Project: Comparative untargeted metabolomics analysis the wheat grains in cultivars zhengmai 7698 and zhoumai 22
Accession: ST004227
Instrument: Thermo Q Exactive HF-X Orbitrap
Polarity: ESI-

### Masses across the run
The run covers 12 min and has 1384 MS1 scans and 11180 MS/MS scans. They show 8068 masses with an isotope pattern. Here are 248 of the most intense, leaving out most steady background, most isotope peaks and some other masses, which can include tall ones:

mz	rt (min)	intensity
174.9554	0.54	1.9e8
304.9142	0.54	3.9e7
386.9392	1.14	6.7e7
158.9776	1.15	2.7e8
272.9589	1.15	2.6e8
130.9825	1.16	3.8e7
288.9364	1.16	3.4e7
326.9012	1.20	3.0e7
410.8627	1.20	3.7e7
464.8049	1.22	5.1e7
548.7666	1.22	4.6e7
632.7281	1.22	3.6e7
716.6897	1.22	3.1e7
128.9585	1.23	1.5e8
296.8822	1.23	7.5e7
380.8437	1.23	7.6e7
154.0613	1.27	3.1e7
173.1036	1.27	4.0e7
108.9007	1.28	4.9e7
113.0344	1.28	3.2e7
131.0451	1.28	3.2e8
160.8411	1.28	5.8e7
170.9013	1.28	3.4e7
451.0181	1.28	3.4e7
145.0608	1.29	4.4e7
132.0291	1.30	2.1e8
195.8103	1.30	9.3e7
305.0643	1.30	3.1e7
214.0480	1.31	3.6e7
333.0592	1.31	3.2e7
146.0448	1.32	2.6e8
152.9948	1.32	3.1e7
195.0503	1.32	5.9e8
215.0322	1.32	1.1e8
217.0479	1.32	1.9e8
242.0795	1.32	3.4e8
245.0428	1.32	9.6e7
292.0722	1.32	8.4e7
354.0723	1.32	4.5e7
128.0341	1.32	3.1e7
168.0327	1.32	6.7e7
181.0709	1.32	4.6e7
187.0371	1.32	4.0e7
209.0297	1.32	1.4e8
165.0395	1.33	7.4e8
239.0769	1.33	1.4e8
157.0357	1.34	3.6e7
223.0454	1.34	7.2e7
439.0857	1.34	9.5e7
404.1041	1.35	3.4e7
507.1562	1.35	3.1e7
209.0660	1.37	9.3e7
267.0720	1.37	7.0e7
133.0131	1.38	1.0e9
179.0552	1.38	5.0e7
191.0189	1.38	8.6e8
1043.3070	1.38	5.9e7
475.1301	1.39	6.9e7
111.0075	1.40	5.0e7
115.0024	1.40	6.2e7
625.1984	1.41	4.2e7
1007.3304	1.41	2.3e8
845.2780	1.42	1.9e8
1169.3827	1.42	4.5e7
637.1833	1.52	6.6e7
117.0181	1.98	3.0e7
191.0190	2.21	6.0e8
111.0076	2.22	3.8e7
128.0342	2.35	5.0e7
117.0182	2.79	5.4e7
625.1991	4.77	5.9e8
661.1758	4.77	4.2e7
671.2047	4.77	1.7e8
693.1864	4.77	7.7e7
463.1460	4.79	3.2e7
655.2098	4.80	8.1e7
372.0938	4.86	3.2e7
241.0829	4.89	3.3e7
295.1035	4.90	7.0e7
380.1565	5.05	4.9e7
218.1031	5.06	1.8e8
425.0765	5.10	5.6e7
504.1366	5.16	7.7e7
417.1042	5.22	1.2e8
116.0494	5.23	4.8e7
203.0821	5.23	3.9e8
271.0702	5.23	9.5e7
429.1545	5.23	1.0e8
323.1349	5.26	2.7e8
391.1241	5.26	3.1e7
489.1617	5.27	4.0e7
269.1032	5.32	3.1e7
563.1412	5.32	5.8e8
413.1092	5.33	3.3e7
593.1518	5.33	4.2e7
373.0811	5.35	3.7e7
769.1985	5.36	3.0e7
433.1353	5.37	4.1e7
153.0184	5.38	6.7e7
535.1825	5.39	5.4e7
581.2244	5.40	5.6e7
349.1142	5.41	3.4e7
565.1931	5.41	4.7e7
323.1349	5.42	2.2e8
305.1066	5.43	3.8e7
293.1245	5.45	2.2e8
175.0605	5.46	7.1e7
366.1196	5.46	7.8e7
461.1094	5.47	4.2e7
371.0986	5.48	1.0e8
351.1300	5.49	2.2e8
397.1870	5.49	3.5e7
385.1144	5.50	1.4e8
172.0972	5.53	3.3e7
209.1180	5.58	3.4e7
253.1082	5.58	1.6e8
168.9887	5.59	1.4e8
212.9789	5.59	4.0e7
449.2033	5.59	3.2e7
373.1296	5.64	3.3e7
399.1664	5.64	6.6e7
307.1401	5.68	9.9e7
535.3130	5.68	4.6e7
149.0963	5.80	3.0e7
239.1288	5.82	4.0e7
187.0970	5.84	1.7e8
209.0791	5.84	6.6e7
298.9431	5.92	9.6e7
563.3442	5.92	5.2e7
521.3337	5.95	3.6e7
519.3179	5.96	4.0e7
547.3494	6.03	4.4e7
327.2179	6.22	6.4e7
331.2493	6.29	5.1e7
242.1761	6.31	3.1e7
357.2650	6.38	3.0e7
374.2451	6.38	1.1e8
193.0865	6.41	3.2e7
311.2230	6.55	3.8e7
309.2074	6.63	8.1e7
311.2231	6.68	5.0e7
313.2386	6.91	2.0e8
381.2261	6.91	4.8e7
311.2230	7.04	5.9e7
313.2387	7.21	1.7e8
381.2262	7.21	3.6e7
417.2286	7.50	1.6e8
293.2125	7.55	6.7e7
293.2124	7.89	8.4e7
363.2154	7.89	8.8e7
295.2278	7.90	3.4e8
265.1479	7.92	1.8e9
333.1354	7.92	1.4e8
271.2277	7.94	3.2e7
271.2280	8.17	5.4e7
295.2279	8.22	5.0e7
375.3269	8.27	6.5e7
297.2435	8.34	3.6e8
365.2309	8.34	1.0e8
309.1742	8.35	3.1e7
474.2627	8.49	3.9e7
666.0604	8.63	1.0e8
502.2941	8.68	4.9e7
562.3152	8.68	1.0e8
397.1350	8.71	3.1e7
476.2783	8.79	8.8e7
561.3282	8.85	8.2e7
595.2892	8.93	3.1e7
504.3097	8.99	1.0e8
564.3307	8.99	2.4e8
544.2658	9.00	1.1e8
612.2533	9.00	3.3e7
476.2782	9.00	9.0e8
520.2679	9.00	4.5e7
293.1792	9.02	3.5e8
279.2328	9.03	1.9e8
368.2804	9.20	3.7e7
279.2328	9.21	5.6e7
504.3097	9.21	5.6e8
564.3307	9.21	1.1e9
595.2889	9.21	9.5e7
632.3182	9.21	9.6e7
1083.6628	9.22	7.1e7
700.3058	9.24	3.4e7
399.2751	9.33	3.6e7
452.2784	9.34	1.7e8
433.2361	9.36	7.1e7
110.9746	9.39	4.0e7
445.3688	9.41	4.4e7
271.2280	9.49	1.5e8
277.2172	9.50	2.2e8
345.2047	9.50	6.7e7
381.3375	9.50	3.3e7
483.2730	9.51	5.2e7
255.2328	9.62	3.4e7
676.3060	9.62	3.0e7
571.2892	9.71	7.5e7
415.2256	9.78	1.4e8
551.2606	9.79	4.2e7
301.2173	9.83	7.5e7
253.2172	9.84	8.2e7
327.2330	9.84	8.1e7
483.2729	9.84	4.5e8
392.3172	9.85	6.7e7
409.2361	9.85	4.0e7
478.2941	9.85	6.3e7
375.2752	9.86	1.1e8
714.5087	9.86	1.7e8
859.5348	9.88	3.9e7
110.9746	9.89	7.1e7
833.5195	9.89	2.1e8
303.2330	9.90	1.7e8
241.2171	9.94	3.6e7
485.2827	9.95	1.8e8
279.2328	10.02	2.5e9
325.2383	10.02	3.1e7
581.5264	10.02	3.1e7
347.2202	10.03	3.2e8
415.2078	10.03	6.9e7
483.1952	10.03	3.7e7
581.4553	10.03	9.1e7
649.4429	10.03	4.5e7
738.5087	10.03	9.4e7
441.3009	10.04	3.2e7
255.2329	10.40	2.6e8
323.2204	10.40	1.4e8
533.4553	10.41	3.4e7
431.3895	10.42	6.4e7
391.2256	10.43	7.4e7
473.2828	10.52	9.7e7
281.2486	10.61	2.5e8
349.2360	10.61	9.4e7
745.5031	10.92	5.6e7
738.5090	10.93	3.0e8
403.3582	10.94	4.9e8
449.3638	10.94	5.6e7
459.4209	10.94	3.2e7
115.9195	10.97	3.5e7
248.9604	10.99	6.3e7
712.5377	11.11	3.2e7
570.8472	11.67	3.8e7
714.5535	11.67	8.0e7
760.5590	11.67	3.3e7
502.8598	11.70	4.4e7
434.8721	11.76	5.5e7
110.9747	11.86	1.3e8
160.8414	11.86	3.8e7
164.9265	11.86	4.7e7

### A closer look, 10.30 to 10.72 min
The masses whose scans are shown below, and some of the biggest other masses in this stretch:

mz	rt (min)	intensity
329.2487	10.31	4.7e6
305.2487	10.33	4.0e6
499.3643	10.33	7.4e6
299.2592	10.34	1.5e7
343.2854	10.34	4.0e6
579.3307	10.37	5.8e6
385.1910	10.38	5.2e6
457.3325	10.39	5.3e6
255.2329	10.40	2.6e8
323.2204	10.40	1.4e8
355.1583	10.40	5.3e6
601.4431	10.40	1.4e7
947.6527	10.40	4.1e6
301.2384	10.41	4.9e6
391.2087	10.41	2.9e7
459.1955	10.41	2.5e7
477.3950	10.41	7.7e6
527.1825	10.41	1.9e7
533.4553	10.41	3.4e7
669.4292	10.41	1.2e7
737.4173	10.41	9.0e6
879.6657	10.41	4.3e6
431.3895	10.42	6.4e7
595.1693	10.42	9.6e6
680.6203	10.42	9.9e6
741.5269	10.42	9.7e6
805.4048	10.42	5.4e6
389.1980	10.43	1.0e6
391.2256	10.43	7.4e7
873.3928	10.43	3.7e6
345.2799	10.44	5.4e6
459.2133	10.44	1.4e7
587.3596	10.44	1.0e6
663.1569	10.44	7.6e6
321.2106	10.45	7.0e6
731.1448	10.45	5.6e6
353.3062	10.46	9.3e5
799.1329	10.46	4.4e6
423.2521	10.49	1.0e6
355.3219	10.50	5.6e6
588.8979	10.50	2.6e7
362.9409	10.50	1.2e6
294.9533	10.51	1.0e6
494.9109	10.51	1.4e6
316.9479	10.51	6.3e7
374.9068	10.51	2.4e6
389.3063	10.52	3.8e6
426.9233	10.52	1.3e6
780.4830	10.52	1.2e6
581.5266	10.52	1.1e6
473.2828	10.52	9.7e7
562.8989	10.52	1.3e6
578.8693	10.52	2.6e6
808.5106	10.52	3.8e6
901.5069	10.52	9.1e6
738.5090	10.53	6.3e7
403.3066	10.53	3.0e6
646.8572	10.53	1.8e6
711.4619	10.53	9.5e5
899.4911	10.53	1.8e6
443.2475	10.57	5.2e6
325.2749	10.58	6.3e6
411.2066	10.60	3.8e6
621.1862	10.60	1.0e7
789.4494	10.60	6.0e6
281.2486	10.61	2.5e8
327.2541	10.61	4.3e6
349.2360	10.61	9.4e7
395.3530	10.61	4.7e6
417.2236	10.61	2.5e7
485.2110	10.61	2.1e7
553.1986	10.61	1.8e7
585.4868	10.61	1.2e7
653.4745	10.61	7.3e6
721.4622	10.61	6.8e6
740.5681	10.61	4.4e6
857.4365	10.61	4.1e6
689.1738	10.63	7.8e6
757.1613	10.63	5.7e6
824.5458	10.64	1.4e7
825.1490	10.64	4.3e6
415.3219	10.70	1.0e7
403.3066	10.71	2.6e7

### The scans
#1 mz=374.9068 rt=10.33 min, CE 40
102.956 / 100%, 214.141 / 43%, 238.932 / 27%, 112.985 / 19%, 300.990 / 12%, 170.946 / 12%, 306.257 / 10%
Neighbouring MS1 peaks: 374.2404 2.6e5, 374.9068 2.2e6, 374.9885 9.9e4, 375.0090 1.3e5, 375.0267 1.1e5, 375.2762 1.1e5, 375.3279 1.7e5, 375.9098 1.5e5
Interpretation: Reads as salt cluster ion (C5H5O10ClNa5-). This scan alone may not settle the call.

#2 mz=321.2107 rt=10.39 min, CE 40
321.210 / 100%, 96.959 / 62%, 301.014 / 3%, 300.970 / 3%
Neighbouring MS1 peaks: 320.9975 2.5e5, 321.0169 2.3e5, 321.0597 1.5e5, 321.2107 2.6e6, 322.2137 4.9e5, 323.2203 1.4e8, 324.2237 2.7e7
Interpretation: Ion C16H33O4S-, likely [M-H]- of C16H34O4S; structure open. Likely class: Organic sulfuric acids and derivatives.
Peak assignments:
  m/z 96.959 HO4S-
  m/z 321.210 C16H33O4S- (precursor)

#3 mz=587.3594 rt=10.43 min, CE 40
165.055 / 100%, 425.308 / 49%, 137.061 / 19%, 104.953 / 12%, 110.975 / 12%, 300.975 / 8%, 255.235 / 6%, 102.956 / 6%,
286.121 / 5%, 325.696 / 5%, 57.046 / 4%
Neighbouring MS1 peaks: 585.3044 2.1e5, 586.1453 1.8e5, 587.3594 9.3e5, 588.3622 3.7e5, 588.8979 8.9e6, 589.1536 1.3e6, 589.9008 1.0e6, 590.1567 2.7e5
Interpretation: Ion C34H51O8-, likely [M-H]- of C34H52O8; structure open.
Peak assignments:
  m/z 165.055 C9H9O3-

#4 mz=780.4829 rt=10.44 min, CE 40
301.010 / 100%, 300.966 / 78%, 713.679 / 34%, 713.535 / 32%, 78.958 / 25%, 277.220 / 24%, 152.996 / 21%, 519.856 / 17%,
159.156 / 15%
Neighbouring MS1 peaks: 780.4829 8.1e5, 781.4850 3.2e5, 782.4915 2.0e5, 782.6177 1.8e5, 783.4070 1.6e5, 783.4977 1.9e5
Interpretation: Tentative composition C42H71NO10P-. Much of the strong signal is not assigned to this ion.

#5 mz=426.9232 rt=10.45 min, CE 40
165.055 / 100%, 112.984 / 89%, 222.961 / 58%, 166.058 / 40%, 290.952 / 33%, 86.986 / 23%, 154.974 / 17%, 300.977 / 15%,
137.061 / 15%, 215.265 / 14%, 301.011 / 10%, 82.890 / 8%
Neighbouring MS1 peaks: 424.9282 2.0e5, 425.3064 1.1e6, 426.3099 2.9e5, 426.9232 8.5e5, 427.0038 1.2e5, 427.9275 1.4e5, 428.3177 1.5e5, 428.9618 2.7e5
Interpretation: Likely inorganic or metal-containing ion.

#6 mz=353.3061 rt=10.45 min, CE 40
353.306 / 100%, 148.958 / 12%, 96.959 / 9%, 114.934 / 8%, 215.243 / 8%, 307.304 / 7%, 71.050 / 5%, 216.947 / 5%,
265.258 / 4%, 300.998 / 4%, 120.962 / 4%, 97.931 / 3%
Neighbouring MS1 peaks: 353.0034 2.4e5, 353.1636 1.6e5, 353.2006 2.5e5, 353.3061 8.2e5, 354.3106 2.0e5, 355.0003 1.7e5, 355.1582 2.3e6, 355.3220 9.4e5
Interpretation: Tentative composition C22H41O3-.

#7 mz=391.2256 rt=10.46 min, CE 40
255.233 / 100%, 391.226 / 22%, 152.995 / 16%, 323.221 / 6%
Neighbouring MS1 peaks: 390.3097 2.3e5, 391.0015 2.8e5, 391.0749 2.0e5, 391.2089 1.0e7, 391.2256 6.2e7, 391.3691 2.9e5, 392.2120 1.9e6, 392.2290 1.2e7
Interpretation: Tentative composition C19H36O6P-. This ion alone may not settle the call.

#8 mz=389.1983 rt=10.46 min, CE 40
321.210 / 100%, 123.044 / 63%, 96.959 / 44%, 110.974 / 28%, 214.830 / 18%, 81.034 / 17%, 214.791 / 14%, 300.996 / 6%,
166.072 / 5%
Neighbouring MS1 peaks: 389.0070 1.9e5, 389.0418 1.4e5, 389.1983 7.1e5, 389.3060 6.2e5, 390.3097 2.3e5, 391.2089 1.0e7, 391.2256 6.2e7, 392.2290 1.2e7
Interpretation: Comes out with scan 2, and the two masses fit one molecule, C16H34O4S, as [M-H]- there and [M-H+HCOONa]- here. So this ion is probably C17H34NaO6S-.
Peak assignments:
  m/z 81.034 C5H5O-
  m/z 96.959 HO4S-
  m/z 110.974 CH3O4S-
  m/z 123.044 C7H7O2-

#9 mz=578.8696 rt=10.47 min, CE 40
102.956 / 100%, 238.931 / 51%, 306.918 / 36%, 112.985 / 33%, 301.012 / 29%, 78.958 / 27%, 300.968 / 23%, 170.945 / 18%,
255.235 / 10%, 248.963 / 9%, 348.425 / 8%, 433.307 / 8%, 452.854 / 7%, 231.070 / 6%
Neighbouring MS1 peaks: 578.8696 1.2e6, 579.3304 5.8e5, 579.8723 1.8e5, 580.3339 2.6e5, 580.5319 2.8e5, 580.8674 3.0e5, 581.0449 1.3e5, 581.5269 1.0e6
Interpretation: Likely inorganic or metal-containing ion.

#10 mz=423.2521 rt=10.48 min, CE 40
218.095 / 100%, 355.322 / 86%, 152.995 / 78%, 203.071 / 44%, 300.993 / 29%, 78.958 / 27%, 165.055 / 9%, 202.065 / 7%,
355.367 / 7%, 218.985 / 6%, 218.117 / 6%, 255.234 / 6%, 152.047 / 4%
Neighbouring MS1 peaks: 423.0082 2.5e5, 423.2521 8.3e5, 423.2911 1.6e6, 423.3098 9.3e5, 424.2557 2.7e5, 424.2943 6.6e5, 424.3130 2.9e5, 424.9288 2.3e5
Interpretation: Tentative composition C20H40O7P-. This ion alone may not settle the call. The spectrum may be mixed.

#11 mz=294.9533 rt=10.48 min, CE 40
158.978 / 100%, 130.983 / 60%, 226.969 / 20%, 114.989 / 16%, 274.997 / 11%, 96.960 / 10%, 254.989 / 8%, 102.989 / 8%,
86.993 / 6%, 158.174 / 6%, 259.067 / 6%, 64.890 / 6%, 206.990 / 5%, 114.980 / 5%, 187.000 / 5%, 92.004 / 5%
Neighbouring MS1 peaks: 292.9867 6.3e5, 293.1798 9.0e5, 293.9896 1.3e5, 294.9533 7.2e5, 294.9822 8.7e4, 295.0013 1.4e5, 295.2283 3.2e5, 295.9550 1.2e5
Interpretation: Likely inorganic or metal-containing ion.

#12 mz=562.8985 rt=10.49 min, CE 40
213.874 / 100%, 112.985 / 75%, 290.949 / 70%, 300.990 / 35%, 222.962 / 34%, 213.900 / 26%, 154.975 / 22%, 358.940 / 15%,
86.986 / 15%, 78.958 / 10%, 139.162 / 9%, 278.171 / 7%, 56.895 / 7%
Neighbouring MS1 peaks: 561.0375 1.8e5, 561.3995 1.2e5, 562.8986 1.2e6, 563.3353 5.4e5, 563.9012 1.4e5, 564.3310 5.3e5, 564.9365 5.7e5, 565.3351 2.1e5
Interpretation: Likely inorganic or metal-containing ion.

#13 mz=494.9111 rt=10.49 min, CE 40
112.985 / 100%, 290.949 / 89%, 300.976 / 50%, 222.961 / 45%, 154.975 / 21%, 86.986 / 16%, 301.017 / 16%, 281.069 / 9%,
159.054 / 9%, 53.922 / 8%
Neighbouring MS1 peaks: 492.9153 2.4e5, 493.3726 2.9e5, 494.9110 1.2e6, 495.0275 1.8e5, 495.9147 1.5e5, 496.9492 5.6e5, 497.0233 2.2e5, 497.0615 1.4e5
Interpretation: Likely inorganic or metal-containing ion.

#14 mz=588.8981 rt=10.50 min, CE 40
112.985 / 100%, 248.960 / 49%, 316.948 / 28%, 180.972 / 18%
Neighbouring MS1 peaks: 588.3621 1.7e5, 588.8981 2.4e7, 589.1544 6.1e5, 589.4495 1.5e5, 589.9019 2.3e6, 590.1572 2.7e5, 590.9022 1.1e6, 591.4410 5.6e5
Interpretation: Likely inorganic or metal-containing ion.

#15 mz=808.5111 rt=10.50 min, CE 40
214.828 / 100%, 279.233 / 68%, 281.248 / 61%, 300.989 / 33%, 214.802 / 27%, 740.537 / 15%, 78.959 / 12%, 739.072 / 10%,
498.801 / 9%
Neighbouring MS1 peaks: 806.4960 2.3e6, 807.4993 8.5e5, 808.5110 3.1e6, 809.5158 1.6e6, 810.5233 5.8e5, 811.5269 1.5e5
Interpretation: Tentative composition C42H76NNaO10P-. This ion alone may not settle the call.

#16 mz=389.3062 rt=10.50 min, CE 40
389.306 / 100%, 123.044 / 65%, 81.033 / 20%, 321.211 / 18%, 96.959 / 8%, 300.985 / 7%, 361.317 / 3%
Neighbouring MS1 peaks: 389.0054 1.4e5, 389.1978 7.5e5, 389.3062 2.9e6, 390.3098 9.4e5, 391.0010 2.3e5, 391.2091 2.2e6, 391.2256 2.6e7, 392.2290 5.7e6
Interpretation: Formula candidates: C25H41O3-, score 0.80. Top candidate: [M-H]- of C25H42O3. Assuming C25H41O3-: fragments: 123.044 C7H7O2-, 81.033 C5H5O-.

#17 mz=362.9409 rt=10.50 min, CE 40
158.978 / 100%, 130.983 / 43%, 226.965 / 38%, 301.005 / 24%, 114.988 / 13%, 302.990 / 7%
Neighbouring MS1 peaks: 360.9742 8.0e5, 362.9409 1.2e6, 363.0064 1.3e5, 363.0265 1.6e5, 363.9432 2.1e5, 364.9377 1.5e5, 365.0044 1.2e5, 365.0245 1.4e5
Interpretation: Likely inorganic or metal-containing ion.

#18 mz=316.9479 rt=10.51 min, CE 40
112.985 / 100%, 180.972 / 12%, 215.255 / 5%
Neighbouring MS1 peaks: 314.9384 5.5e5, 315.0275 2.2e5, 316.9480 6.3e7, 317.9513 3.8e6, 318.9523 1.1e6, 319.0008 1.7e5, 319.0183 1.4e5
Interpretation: Reads as salt cluster ion (C5HO6F6Na2-).

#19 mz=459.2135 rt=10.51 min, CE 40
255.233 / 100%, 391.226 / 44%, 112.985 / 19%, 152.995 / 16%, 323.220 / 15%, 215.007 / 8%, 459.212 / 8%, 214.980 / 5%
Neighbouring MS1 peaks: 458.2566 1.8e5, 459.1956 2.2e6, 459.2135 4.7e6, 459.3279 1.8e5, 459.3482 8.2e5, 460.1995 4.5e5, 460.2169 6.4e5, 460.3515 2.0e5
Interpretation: Tentative composition C20H37NaO8P-. This ion alone may not settle the call.

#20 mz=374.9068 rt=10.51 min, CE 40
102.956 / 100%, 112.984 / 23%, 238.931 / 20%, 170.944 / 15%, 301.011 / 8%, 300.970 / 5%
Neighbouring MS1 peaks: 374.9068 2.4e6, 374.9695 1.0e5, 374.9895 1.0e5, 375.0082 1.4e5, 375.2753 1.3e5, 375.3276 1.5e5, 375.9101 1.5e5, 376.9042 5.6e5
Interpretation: Reads as salt cluster ion (C5H5O10ClNa5-). This scan alone may not settle the call.

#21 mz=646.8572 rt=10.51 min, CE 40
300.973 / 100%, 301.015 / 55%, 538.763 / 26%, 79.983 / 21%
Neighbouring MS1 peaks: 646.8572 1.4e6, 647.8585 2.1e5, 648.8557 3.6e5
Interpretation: Likely inorganic or metal-containing ion.

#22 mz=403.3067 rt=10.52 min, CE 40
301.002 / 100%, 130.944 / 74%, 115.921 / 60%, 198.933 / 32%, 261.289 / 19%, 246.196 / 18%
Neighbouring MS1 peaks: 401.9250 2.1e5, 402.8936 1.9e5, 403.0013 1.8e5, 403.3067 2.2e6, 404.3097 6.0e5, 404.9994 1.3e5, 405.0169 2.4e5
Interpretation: Tentative composition C22H43O6-. This ion alone may not settle the call. Much of the strong signal is not assigned to this ion.

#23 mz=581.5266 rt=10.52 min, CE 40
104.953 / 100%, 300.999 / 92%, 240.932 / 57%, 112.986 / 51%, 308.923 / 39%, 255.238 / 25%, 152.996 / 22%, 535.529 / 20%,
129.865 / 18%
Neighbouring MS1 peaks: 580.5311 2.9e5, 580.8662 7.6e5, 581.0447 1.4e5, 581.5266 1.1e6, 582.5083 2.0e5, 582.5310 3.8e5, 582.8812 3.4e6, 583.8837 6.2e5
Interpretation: Likely inorganic or metal-containing ion.

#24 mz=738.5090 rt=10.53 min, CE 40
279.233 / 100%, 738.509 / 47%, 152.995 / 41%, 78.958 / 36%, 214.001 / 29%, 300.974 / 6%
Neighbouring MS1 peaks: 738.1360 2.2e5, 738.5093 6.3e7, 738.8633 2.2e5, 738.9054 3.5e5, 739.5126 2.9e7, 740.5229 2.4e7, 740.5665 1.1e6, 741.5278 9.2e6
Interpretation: Tentative composition C41H73NO8P-. This spectrum alone may not be enough to confirm it.

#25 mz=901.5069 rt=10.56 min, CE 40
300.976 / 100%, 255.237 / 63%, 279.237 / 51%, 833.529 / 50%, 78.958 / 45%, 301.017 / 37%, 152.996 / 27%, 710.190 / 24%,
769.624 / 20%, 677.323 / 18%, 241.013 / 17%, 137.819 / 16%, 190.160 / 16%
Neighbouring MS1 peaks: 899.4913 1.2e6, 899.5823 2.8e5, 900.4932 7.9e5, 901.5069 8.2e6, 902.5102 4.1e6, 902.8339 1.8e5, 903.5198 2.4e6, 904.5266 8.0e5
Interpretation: Tentative composition C44H79NaO15P-. This ion alone may not settle the call.

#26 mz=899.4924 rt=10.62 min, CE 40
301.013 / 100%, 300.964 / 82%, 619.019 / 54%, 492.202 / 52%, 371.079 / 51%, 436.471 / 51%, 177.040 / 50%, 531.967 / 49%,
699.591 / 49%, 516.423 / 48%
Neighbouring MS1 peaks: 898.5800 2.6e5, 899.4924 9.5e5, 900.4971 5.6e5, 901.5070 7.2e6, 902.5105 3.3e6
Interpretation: Tentative composition C44H77NaO15P-. This ion alone may not settle the call.

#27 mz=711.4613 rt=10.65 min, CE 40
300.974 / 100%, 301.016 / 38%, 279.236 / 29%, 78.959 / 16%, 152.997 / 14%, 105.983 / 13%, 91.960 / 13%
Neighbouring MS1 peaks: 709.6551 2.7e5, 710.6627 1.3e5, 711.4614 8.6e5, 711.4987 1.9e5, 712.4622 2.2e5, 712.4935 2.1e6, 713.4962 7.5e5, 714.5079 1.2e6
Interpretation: Tentative composition C39H68O9P-. This scan alone may not settle the call.

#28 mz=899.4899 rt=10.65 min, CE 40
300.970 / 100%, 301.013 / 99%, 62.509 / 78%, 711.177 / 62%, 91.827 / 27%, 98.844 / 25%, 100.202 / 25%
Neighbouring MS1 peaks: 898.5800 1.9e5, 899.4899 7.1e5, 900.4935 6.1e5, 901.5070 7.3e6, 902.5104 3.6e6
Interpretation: Tentative composition C44H77NaO15P-. This ion alone may not settle the call. Much of the strong signal is not assigned to this ion.

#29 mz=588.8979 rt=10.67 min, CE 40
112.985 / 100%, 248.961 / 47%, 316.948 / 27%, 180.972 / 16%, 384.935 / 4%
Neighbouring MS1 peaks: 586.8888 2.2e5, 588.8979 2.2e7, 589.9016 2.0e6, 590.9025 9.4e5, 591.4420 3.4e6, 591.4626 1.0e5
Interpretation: Likely inorganic or metal-containing ion.

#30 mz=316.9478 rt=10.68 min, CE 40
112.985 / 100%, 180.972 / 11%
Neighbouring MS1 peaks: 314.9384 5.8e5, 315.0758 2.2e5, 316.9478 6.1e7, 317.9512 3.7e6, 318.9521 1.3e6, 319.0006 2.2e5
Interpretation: Reads as salt cluster ion (C5HO6F6Na2-).

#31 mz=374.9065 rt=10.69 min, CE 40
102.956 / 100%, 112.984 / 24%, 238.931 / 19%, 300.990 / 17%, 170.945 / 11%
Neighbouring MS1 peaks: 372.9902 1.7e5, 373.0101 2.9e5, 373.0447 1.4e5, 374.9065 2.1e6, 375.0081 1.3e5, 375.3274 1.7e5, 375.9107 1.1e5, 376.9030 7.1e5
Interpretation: Reads as salt cluster ion (C5H5O10ClNa5-). This scan alone may not settle the call.

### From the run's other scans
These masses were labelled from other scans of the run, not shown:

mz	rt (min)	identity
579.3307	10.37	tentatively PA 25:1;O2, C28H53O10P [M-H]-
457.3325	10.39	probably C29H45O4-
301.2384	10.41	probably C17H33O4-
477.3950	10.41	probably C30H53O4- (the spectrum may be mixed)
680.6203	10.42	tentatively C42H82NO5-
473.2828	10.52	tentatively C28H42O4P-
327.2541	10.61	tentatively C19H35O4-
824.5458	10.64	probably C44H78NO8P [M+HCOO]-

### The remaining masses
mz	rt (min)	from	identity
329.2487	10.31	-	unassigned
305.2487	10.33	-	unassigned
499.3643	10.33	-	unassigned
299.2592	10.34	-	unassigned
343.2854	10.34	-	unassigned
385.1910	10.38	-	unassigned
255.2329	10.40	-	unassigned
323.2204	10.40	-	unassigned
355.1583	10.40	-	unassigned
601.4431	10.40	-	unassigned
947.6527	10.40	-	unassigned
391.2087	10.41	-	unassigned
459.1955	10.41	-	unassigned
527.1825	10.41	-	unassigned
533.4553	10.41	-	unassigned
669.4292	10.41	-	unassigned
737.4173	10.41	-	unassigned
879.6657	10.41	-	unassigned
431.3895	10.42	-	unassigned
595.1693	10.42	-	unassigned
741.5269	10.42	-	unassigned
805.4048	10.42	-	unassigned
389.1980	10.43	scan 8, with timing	probably [M-H+HCOONa]- of the molecule that gives 321.2106 (C16H34O4S)
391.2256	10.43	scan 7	tentatively C19H36O6P-
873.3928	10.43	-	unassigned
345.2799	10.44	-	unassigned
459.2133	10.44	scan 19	tentatively C20H37NaO8P-
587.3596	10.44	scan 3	probably C34H52O8 [M-H]-
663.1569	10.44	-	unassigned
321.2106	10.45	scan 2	probably C16H34O4S [M-H]-
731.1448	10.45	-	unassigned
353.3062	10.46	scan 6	tentatively C22H41O3-
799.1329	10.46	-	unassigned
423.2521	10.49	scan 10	tentatively C20H40O7P- (the spectrum may be mixed)
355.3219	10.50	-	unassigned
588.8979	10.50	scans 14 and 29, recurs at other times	probably an inorganic or metal-containing ion (perhaps background, or a peak's tail)
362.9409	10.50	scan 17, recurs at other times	probably an inorganic or metal-containing ion (perhaps background, or a peak's tail)
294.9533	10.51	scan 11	probably an inorganic or metal-containing ion
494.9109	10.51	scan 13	probably an inorganic or metal-containing ion
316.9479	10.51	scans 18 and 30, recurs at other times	probably a salt cluster ion (perhaps background, or a peak's tail)
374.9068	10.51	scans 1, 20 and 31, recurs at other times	probably a salt cluster ion (perhaps background, or a peak's tail)
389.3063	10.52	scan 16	unassigned
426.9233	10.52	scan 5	probably an inorganic or metal-containing ion
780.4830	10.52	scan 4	tentatively C42H71NO10P- (the spectrum may be mixed)
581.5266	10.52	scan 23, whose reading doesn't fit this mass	unassigned
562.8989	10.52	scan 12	probably an inorganic or metal-containing ion
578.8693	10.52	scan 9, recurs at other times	probably an inorganic or metal-containing ion (perhaps background, or a peak's tail)
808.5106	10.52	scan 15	tentatively C42H76NNaO10P-
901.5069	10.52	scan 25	tentatively C44H79NaO15P-
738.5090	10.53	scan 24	tentatively C41H73NO8P-
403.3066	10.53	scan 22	tentatively C22H43O6- (the spectrum may be mixed)
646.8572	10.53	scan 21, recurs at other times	probably an inorganic or metal-containing ion (perhaps background, or a peak's tail)
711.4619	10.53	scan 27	tentatively C39H68O9P-
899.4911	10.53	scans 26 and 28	tentatively C44H77NaO15P-
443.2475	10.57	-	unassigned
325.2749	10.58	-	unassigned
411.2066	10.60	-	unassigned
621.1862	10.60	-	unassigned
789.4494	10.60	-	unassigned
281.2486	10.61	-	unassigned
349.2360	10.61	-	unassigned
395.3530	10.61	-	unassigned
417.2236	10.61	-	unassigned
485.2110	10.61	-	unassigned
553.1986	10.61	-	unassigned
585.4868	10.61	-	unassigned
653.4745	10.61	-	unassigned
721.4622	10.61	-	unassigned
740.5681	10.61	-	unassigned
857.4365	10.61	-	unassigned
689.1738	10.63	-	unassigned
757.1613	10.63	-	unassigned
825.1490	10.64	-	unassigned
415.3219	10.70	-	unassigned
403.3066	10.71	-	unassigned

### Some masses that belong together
- At 10.45 min, 2 masses probably come from one molecule, C16H34O4S: 321.2106 [M-H]- and 389.1980 [M-H+HCOONa]-.